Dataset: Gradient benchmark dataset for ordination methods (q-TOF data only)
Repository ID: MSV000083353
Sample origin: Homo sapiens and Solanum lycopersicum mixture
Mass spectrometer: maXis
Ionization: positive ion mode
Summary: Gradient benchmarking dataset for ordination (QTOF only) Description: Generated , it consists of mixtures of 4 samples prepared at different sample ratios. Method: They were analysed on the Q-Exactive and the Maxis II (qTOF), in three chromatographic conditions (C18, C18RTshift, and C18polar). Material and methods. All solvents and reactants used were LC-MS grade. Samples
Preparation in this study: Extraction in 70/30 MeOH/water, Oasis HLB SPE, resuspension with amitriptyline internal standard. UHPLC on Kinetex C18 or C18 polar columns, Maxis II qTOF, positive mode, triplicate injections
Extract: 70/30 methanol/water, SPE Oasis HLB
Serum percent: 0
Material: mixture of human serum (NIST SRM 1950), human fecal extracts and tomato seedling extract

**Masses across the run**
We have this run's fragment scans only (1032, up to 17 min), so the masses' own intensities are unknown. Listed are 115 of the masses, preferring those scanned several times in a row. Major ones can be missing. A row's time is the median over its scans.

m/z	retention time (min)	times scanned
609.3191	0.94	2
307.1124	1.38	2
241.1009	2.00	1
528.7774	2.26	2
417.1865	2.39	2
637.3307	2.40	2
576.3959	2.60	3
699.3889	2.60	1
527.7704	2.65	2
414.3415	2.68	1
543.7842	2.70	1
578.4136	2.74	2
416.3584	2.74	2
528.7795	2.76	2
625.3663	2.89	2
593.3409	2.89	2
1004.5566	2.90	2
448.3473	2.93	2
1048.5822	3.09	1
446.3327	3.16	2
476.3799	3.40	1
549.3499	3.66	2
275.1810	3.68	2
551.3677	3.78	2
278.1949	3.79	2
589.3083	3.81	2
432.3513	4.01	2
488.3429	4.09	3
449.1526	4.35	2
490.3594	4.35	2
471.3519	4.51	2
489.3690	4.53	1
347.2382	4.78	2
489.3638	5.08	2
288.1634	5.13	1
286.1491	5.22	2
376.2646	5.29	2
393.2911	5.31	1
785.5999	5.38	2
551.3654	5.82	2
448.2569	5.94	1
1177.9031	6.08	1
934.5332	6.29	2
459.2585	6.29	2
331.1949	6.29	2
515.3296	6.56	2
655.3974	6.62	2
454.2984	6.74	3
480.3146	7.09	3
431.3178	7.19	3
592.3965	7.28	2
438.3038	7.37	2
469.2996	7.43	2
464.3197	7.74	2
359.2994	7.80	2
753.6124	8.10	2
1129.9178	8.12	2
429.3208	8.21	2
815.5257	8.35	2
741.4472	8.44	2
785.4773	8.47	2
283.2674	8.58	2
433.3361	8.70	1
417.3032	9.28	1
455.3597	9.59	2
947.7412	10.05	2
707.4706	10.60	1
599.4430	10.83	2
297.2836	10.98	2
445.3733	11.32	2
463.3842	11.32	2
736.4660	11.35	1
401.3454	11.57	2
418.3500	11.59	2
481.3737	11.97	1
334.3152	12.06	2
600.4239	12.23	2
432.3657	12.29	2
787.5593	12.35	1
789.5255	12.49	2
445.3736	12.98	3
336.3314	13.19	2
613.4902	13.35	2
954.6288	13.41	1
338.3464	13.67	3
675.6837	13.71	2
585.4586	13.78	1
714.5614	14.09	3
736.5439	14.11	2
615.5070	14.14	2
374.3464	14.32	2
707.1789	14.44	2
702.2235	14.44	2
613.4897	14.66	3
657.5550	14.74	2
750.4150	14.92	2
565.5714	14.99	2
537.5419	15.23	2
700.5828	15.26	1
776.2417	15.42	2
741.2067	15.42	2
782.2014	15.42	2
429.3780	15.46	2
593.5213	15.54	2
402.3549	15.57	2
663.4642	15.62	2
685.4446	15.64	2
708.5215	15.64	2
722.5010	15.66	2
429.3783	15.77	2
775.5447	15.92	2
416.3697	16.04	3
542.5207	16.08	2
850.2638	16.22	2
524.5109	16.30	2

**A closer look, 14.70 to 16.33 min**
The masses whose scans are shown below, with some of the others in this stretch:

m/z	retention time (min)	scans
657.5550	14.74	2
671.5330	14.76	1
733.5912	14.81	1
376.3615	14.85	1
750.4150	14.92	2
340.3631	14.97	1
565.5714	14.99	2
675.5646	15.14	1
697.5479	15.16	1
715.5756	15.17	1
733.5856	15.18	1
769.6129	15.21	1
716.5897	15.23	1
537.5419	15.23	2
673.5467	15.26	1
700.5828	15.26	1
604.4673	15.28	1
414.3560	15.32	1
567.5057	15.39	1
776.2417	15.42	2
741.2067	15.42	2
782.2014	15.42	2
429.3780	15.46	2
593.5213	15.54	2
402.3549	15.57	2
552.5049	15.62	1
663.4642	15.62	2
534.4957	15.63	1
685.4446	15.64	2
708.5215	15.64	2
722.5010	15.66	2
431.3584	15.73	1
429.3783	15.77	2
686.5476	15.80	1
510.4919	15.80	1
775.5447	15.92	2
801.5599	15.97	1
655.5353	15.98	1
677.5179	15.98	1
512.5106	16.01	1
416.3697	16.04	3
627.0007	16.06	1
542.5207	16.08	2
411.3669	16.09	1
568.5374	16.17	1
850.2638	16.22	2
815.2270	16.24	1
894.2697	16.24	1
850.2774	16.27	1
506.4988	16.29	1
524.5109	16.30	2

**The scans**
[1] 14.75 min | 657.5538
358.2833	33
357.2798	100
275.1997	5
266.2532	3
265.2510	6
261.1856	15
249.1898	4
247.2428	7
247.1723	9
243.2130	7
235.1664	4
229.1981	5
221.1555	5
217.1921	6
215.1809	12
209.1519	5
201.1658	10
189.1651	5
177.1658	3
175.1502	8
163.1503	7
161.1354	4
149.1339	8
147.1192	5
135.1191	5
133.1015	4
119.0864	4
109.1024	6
Ion C42H73O5+, likely [M+H]+ of C42H72O5; structure open. Likely class: Steroids and steroid derivatives.
Peaks:
  m/z 109.1024 C8H13+
  m/z 119.0864 C9H11+
  m/z 133.1015 C10H13+
  m/z 149.1339 C11H17+
  m/z 189.1651 C14H21+
  m/z 201.1658 C15H21+
  m/z 209.1519 C13H21O2+
  m/z 215.1809 C16H23+
  m/z 221.1555 C14H21O2+
  m/z 235.1664 C15H23O2+
  m/z 243.2130 C18H27+
  m/z 247.2428 C18H31+
  m/z 261.1856 C17H25O2+
  m/z 265.2510 C18H33O+
  m/z 275.1997 C18H27O2+
  m/z 357.2798 C24H37O2+

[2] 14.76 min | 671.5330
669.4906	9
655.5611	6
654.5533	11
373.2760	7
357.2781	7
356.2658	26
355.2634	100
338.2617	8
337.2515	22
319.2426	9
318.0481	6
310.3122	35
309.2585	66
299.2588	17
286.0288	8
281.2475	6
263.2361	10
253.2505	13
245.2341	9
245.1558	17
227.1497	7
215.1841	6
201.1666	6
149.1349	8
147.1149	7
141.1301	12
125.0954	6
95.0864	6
Ion C42H71O6+, likely [M+H]+ of C42H70O6; structure open.
Peaks:
  m/z 95.0864 C7H11+
  m/z 125.0954 C8H13O+
  m/z 147.1149 C11H15+
  m/z 245.1558 C16H21O2+
  m/z 253.2505 C17H33O+
  m/z 263.2361 C18H31O+
  m/z 281.2475 C18H33O2+
  m/z 299.2588 C18H35O3+
  m/z 309.2585 C23H33+
  m/z 319.2426 C24H31+
  m/z 337.2515 C24H33O+
  m/z 355.2634 C24H35O2+
  m/z 357.2781 C24H37O2+
  m/z 373.2760 C24H37O3+
Candidates for C42H70O6 [M+H]+, with the chance of each:
  13% CCCCCCC(O)CC=CCCCCCCCC(=O)OC1CCC2(C)C(CCC3C2CC(=O)C2(C)C(C(C)CCC(=O)O)CCC32)C1 (in silico)
  87% other

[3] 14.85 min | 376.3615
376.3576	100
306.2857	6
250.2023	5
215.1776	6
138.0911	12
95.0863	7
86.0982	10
Best ion formula, uncertain: C25H46NO+. This scan alone may not settle the call.
Peaks:
  m/z 86.0982 C5H12N+
  m/z 95.0863 C7H11+
  m/z 138.0911 C8H12NO+
  m/z 376.3576 C25H46NO+ precursor

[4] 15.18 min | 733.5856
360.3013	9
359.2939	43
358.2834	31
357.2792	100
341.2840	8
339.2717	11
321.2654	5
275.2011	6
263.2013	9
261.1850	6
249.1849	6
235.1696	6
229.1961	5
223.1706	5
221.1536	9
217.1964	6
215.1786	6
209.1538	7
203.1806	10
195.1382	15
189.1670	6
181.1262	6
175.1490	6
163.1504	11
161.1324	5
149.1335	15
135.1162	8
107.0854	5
Best ion formula, uncertain: C48H77O5+.
Peaks:
  m/z 107.0854 C8H11+
  m/z 135.1162 C10H15+
  m/z 149.1335 C11H17+
  m/z 161.1324 C12H17+
  m/z 175.1490 C13H19+
  m/z 195.1382 C12H19O2+
  m/z 203.1806 C15H23+
  m/z 209.1538 C13H21O2+
  m/z 215.1786 C16H23+
  m/z 217.1964 C16H25+
  m/z 221.1536 C14H21O2+
  m/z 223.1706 C14H23O2+
  m/z 229.1961 C17H25+
  m/z 235.1696 C15H23O2+
  m/z 249.1849 C16H25O2+
  m/z 261.1850 C17H25O2+
  m/z 263.2013 C17H27O2+
  m/z 275.2011 C18H27O2+
  m/z 321.2654 C17H37O5+
  m/z 339.2717 C24H35O+
  m/z 341.2840 C24H37O+
  m/z 357.2792 C24H37O2+
  m/z 359.2939 C24H39O2+
Candidates, with the chance of each:
  9% CCC=CCC=CCC=CCC=CCC=CCCCCCCCC(=O)OC1CCC2(C)C(CCC3C2CC(O)C2(C)C(C(C)CCC(=O)O)CCC32)C1 as [M+H]+
  8% CC(CCC(=O)O)C1CCC2C3CCC4CC(OC(=O)CCC(C)C5CCC6C7CCC8CC(O)CCC8(C)C7CC(O)C56C)CCC4(C)C3CCC12C as [M+H-H2O]+
  5% CC(CCC(=O)OC1CCC2(C)C(C1)CC(O)C1C2CCC2(C)C(C(C)CCC(=O)O)CCC12)C1CCC2C3C(O)CC4CCCCC4(C)C3CCC12C as [M+H-H2O]+
  5% CC(CCC(=O)OC1CCC2(C)C(CCC3C2CC(O)C2(C)C(C(C)CCC(=O)O)CCC32)C1)C1CCC2C3CCC4CC(O)CCC4(C)C3CCC12C as [M+H-H2O]+
  4% CC(CCC(=O)OC1CCC2(C)C(C1)CC(O)C1C2CCC2(C)C(C(C)CCC(=O)O)CCC12)C1CCC2C3CCC4CC(O)CCC4(C)C3CCC12C as [M+H-H2O]+ (in silico)
  69% other

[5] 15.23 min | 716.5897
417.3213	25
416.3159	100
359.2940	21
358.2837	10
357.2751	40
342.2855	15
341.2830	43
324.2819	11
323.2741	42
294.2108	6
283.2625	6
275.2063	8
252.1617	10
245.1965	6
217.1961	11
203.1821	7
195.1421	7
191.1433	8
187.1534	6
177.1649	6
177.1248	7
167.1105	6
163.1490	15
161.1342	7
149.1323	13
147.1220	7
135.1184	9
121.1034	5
Ion C44H78NO6+, likely [M+H]+ of C44H77NO6; structure open.
Peaks:
  m/z 135.1184 C10H15+
  m/z 149.1323 C11H17+
  m/z 161.1342 C12H17+
  m/z 163.1490 C12H19+
  m/z 177.1649 C13H21+
  m/z 191.1433 C13H19O+
  m/z 217.1961 C16H25+
  m/z 252.1617 C14H22NO3+
  m/z 283.2625 C18H35O2+
  m/z 323.2741 C24H35+
  m/z 341.2830 C24H37O+
  m/z 357.2751 C24H37O2+
  m/z 359.2940 C24H39O2+
  m/z 416.3159 C26H42NO3+
Candidates for C44H77NO6 [M+H]+, with the chance of each:
  17% CCCCCCC(O)CCCCCCCCCCC(=O)OC1CCC2(C)C(CCC3C2CCC2(C)C(C(C)CCC(=O)NCC(=O)O)CCC32)C1 (in silico)
  83% other

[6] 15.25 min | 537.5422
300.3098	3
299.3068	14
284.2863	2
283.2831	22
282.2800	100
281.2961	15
[M+H]+ of C34H68N2O2; a weak lead is N-[2-(hexadecanoylamino)ethyl]hexadecanamide, CCCCCCCCCCCCCCCC(=O)NCCNC(=O)CCCCCCCCCCCCCCC or something close to it.
Peaks:
  m/z 281.2961 C18H37N2+
  m/z 282.2800 C18H36NO+
  m/z 299.3068 C18H39N2O+
Candidates for C34H68N2O2 [M+H]+, with the chance of each:
  50% N-[2-(hexadecanoylamino)ethyl]hexadecanamide, CCCCCCCCCCCCCCCC(=O)NCCNC(=O)CCCCCCCCCCCCCCC
  50% other

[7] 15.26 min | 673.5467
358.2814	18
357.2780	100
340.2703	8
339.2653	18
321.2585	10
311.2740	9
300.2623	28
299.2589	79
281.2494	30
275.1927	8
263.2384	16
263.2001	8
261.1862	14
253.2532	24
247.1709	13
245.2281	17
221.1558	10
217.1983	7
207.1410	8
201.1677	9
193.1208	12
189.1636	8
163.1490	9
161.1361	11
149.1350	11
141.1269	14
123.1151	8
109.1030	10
[M+H]+ of C42H72O6; a weak lead is CCCCCCCCC=CCCCCCCCC(=O)OC1CCC2(C)C(C1)CC(O)C1C2CC(O)C2(C)C(C(C)CCC(=O)O)CCC12 or something close to it.
Peaks:
  m/z 123.1151 C9H15+
  m/z 141.1269 C9H17O+
  m/z 163.1490 C12H19+
  m/z 189.1636 C14H21+
  m/z 193.1208 C12H17O2+
  m/z 221.1558 C14H21O2+
  m/z 245.2281 C18H29+
  m/z 247.1709 C16H23O2+
  m/z 253.2532 C17H33O+
  m/z 261.1862 C17H25O2+
  m/z 263.2001 C17H27O2+
  m/z 263.2384 C18H31O+
  m/z 281.2494 C18H33O2+
  m/z 299.2589 C18H35O3+
  m/z 311.2740 C23H35+
  m/z 321.2585 C24H33+
  m/z 339.2653 C24H35O+
  m/z 357.2780 C24H37O2+

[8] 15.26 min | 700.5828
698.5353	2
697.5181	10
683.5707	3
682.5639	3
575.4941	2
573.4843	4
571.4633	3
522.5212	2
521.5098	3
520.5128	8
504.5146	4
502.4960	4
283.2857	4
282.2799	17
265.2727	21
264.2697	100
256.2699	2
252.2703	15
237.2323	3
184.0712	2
Ion C40H78NO8+, likely [M+H]+ of C40H77NO8; structure open. Likely class: Sphingolipids.
Peaks:
  m/z 252.2703 C17H34N+
  m/z 264.2697 C18H34N+
  m/z 282.2799 C18H36NO+
  m/z 504.5146 C34H66NO+ (C6H12O7 lost)
  m/z 520.5128 C34H66NO2+ (C6H12O6 lost)

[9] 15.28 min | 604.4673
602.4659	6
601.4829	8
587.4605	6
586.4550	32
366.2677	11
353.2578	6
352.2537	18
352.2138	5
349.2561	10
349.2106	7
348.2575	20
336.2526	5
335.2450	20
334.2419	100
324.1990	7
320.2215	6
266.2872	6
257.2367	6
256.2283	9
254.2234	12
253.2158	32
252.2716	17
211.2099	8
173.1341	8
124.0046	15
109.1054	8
Ion C33H66NO6S+, likely [M+H]+ of C33H65NO6S; structure open.
Peaks:
  m/z 253.2158 C16H29O2+
  m/z 256.2283 C15H30NO2+
  m/z 266.2872 C18H36N+
  m/z 334.2419 C17H36NO3S+
  m/z 336.2526 C17H38NO3S+
  m/z 348.2575 C18H38NO3S+
  m/z 349.2561 C18H37O6+
  m/z 352.2138 C16H34NO5S+
  m/z 352.2537 C17H38NO4S+
  m/z 366.2677 C18H40NO4S+
  m/z 586.4550 C33H64NO5S+ (H2O lost)

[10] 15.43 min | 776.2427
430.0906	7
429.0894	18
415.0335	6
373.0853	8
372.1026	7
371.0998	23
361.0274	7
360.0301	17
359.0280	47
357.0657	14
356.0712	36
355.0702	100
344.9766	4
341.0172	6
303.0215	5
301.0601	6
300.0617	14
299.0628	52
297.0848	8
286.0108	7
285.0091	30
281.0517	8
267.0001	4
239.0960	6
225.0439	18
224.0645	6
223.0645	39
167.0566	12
Reads as siloxane background ion.

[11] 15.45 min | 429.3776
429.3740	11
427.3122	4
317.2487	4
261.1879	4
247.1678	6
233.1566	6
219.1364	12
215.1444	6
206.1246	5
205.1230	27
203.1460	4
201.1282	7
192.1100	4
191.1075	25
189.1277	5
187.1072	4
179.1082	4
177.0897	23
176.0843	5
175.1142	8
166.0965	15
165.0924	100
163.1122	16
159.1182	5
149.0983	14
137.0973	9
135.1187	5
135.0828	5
Ion C29H49O2+, likely [M+H]+ of C29H48O2; structure open.
Peaks:
  m/z 137.0973 C9H13O+
  m/z 159.1182 C12H15+
  m/z 163.1122 C11H15O+
  m/z 165.0924 C10H13O2+
  m/z 177.0897 C11H13O2+
  m/z 179.1082 C11H15O2+
  m/z 189.1277 C13H17O+
  m/z 191.1075 C12H15O2+
  m/z 201.1282 C14H17O+
  m/z 205.1230 C13H17O2+
  m/z 215.1444 C15H19O+
  m/z 219.1364 C14H19O2+
  m/z 247.1678 C16H23O2+ (C13H26 lost)
  m/z 429.3740 C29H49O2+ precursor

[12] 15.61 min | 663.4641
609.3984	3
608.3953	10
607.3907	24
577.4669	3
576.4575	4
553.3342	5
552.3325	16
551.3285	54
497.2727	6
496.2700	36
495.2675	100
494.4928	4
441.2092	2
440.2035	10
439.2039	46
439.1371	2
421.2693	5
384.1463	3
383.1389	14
Likely Tris(2,4-di-tert-butylphenyl)phosphate, CC(C)(C)c1ccc(OP(=O)(Oc2ccc(C(C)(C)C)cc2C(C)(C)C)Oc2ccc(C(C)(C)C)cc2C(C)(C)C)c(C(C)(C)C)c1 (C42H63O4P, [M+H]+).
Peaks:
  m/z 383.1389 C22H24O4P+
  m/z 439.2039 C26H32O4P+
  m/z 495.2675 C30H40O4P+ (C12H24 lost)
  m/z 551.3285 C34H48O4P+ (C8H16 lost)
  m/z 607.3907 C38H56O4P+ (C4H8 lost)
Candidates for C42H63O4P [M+H]+, with the chance of each:
  84% Tris(2,4-di-tert-butylphenyl)phosphate, CC(C)(C)c1ccc(OP(=O)(Oc2ccc(C(C)(C)C)cc2C(C)(C)C)Oc2ccc(C(C)(C)C)cc2C(C)(C)C)c(C(C)(C)C)c1
  16% other

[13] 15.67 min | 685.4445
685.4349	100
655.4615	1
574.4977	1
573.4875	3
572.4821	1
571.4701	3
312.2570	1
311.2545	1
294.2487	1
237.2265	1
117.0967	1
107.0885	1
Comes out with scan 12, and the two masses fit one molecule, C42H63O4P, as [M+H]+ there and [M+Na]+ here. Without that clue: Best ion formula, uncertain: C37H66O9P+. This scan alone may not settle the call.

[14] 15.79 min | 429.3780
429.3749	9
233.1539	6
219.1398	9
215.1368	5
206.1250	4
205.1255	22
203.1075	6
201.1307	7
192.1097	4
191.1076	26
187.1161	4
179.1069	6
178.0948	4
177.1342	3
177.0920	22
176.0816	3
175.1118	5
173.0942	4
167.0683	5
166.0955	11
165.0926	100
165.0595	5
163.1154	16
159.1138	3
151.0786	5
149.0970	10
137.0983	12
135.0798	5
Best ion formula, uncertain: C29H49O2+.
Peaks:
  m/z 135.0798 C9H11O+
  m/z 149.0970 C10H13O+
  m/z 165.0926 C10H13O2+
  m/z 175.1118 C12H15O+
  m/z 177.0920 C11H13O2+
  m/z 179.1069 C11H15O2+
  m/z 191.1076 C12H15O2+
  m/z 203.1075 C13H15O2+
  m/z 219.1398 C14H19O2+
  m/z 233.1539 C15H21O2+ (C14H28 lost)
  m/z 429.3749 C29H49O2+ precursor

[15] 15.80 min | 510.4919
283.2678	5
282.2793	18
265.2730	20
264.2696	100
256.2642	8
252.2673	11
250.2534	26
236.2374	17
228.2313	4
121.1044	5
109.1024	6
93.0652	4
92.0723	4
A weak lead: Cer 32:1;O2, C32H63NO3, [M+H]+. This scan alone may not settle the call.
Peaks:
  m/z 109.1024 C8H13+
  m/z 236.2374 C16H30N+
  m/z 250.2534 C17H32N+
  m/z 252.2673 C17H34N+
  m/z 256.2642 C16H34NO+
  m/z 264.2696 C18H34N+
  m/z 282.2793 C18H36NO+

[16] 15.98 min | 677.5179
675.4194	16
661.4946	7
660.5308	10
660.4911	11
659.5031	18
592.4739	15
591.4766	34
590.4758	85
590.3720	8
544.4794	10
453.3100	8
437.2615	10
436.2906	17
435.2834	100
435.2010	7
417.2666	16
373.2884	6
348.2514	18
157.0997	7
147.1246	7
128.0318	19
Ion C37H70N2NaO7+, likely [M+Na]+ of C37H70N2O7; structure open.
Peaks:
  m/z 128.0318 C3H7NNaO3+
  m/z 435.2834 C22H40N2NaO5+
  m/z 437.2615 C21H38N2NaO6+
  m/z 659.5031 C37H68N2NaO6+ (H2O lost)
Candidates for C37H70N2O7 [M+Na]+, with the chance of each:
  48% CC(C)CCCCCCCCCCCC(=O)OC(CCCCCCCCCCCC(C)C)CC(=O)NCC(=O)NC(CO)C(=O)O
  7% NAGlySer 15:0/17:0, CCCCCCCCCCCCCCC(=O)OC(CCCCCCCC)CCCCCCCC(=O)NCC(=O)NC(CO)C(=O)O
  5% CCCC(C)CCCCCCCCCC(CC(=O)NCC(=O)NC(CO)C(=O)O)OC(=O)CCCCCCCCCCCC(C)C
  40% other

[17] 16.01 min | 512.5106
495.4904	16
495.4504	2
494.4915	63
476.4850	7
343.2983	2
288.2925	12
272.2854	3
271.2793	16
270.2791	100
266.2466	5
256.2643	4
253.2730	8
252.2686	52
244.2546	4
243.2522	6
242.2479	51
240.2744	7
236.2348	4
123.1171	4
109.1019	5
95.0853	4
Ion C32H66NO3+, likely [M+H]+ of C32H65NO3; structure open. Likely class: Sphingolipids.
Peaks:
  m/z 109.1019 C8H13+
  m/z 123.1171 C9H15+
  m/z 242.2479 C15H32NO+
  m/z 252.2686 C17H34N+
  m/z 256.2643 C16H34NO+
  m/z 266.2466 C17H32NO+
  m/z 270.2791 C17H36NO+
  m/z 288.2925 C17H38NO2+
  m/z 476.4850 C32H62NO+ (2 H2O lost)
  m/z 494.4915 C32H64NO2+ (H2O lost)

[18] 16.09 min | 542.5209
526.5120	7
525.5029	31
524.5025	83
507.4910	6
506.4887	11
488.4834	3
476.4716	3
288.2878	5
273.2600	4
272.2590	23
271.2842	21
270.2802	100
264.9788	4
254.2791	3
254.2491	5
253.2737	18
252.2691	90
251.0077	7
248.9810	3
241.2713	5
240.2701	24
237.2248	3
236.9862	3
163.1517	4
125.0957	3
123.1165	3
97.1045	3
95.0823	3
Ion C33H68NO4+, likely [M+H]+ of C33H67NO4; structure open.
Peaks:
  m/z 240.2701 C16H34N+
  m/z 252.2691 C17H34N+
  m/z 254.2491 C16H32NO+
  m/z 270.2802 C17H36NO+
  m/z 272.2590 C16H34NO2+
  m/z 288.2878 C17H38NO2+
  m/z 506.4887 C33H64NO2+ (2 H2O lost)
  m/z 524.5025 C33H66NO3+ (H2O lost)

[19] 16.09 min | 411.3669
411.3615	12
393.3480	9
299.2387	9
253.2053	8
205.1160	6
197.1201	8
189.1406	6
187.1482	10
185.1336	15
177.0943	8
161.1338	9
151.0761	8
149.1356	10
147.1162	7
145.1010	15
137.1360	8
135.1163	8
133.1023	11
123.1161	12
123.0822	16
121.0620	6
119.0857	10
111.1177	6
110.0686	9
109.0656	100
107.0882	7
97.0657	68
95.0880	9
Ion C29H47O+, likely [M+H]+ of C29H46O; structure open.
Peaks:
  m/z 97.0657 C6H9O+
  m/z 109.0656 C7H9O+
  m/z 111.1177 C8H15+
  m/z 119.0857 C9H11+
  m/z 123.0822 C8H11O+
  m/z 123.1161 C9H15+
  m/z 133.1023 C10H13+
  m/z 135.1163 C10H15+
  m/z 145.1010 C11H13+
  m/z 147.1162 C11H15+
  m/z 161.1338 C12H17+
  m/z 185.1336 C14H17+
  m/z 187.1482 C14H19+
  m/z 299.2387 C21H31O+ (C8H16 lost)
  m/z 393.3480 C29H45+ (H2O lost)
  m/z 411.3615 C29H47O+ precursor
Candidates for C29H46O [M+H]+, with the chance of each:
  21% Stigmasta-4,22-dien-3-one, CCC(C=CC(C)C1CCC2C3CCC4=CC(=O)CCC4(C)C3CCC12C)C(C)C
  3% C=C(CCC(C)C1CCC2C3CCC4=CC(=O)CCC4(C)C3CCC12C)C(C)CC
  76% other

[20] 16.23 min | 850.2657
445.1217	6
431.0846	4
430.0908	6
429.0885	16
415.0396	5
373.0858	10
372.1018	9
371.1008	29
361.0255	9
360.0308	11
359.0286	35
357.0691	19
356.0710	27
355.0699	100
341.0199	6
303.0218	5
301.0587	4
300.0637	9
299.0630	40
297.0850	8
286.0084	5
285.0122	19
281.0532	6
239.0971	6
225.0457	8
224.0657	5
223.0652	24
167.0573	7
Reads as siloxane background ion.

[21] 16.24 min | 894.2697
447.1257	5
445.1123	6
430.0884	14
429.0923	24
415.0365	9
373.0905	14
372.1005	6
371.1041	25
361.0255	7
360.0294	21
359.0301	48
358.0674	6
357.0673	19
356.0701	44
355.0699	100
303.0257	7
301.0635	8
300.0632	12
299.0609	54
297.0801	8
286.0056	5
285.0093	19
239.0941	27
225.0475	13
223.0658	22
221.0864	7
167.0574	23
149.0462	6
Reads as siloxane background ion.

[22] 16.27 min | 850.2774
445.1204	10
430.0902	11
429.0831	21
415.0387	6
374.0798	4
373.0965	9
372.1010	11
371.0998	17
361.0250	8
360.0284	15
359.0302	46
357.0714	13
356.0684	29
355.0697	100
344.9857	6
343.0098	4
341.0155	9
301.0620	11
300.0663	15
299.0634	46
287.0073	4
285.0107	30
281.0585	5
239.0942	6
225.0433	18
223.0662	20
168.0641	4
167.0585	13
Reads as siloxane background ion.

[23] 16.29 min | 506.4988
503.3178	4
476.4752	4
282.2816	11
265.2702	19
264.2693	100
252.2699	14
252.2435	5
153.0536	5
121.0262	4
A weak lead: Cer 33:1;O2, C33H65NO3, [M+H-H2O]+.
Peaks:
  m/z 252.2699 C17H34N+
  m/z 264.2693 C18H34N+
  m/z 282.2816 C18H36NO+

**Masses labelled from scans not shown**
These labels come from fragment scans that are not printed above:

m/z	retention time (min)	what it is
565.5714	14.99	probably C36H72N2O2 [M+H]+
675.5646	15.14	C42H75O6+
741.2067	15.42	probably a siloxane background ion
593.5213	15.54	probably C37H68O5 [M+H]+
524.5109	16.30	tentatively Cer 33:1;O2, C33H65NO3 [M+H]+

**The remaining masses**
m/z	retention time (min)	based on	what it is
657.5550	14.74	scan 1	probably C42H72O5 [M+H]+
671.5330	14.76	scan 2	probably C42H70O6 [M+H]+
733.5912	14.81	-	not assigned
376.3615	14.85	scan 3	tentatively C25H46NO+
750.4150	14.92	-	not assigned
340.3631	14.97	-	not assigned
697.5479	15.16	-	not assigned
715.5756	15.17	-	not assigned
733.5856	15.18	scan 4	tentatively C48H77O5+
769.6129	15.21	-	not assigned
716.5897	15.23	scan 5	probably C44H77NO6 [M+H]+
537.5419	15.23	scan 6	tentatively N-[2-(hexadecanoylamino)ethyl]hexadecanamide or an isomer, C34H68N2O2 [M+H]+, usually a lab contaminant
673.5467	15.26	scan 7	tentatively CCCCCCCCC=CCCCCCCCC(=O)OC1CCC2(C)C(C1)CC(O)C1C2CC(O)C2(C)C(C(C)CCC(=O)O)CCC12 or an isomer, C42H72O6 [M+H]+
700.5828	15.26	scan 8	probably C40H77NO8 [M+H]+
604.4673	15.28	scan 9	probably C33H65NO6S [M+H]+
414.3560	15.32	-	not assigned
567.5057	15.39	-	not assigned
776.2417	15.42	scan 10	probably a siloxane background ion
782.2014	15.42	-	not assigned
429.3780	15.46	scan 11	probably C29H48O2 [M+H]+
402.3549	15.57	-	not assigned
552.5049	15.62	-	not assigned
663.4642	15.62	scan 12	likely Tris(2,4-di-tert-butylphenyl)phosphate, C42H63O4P [M+H]+, usually a lab contaminant
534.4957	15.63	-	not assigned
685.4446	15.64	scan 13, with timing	tentatively C37H66O9P+, though it may just be [M+Na]+ of the molecule that gives 663.4642 (likely Tris(2,4-di-tert-butylphenyl)phosphate), usually a lab contaminant
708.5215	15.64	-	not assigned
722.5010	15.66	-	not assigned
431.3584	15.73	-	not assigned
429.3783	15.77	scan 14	tentatively C29H49O2+
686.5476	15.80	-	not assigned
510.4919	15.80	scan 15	tentatively Cer 32:1;O2, C32H63NO3 [M+H]+
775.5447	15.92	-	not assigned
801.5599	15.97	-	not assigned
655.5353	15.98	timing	probably [M+H]+ of the molecule that gives 677.5179 (C37H70N2O7)
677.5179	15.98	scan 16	probably C37H70N2O7 [M+Na]+
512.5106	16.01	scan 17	probably C32H65NO3 [M+H]+
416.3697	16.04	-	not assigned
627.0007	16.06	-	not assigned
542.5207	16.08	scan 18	probably C33H67NO4 [M+H]+
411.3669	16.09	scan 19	probably C29H46O [M+H]+
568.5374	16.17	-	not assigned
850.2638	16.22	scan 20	probably a siloxane background ion
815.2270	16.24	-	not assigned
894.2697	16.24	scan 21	probably a siloxane background ion
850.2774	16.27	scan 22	probably a siloxane background ion
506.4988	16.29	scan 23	tentatively Cer 33:1;O2, C33H65NO3 [M+H-H2O]+

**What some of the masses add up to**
- At 15.98 min, 2 masses probably come from one molecule, C37H70N2O7: 677.5179 [M+Na]+ and 655.5353 [M+H]+.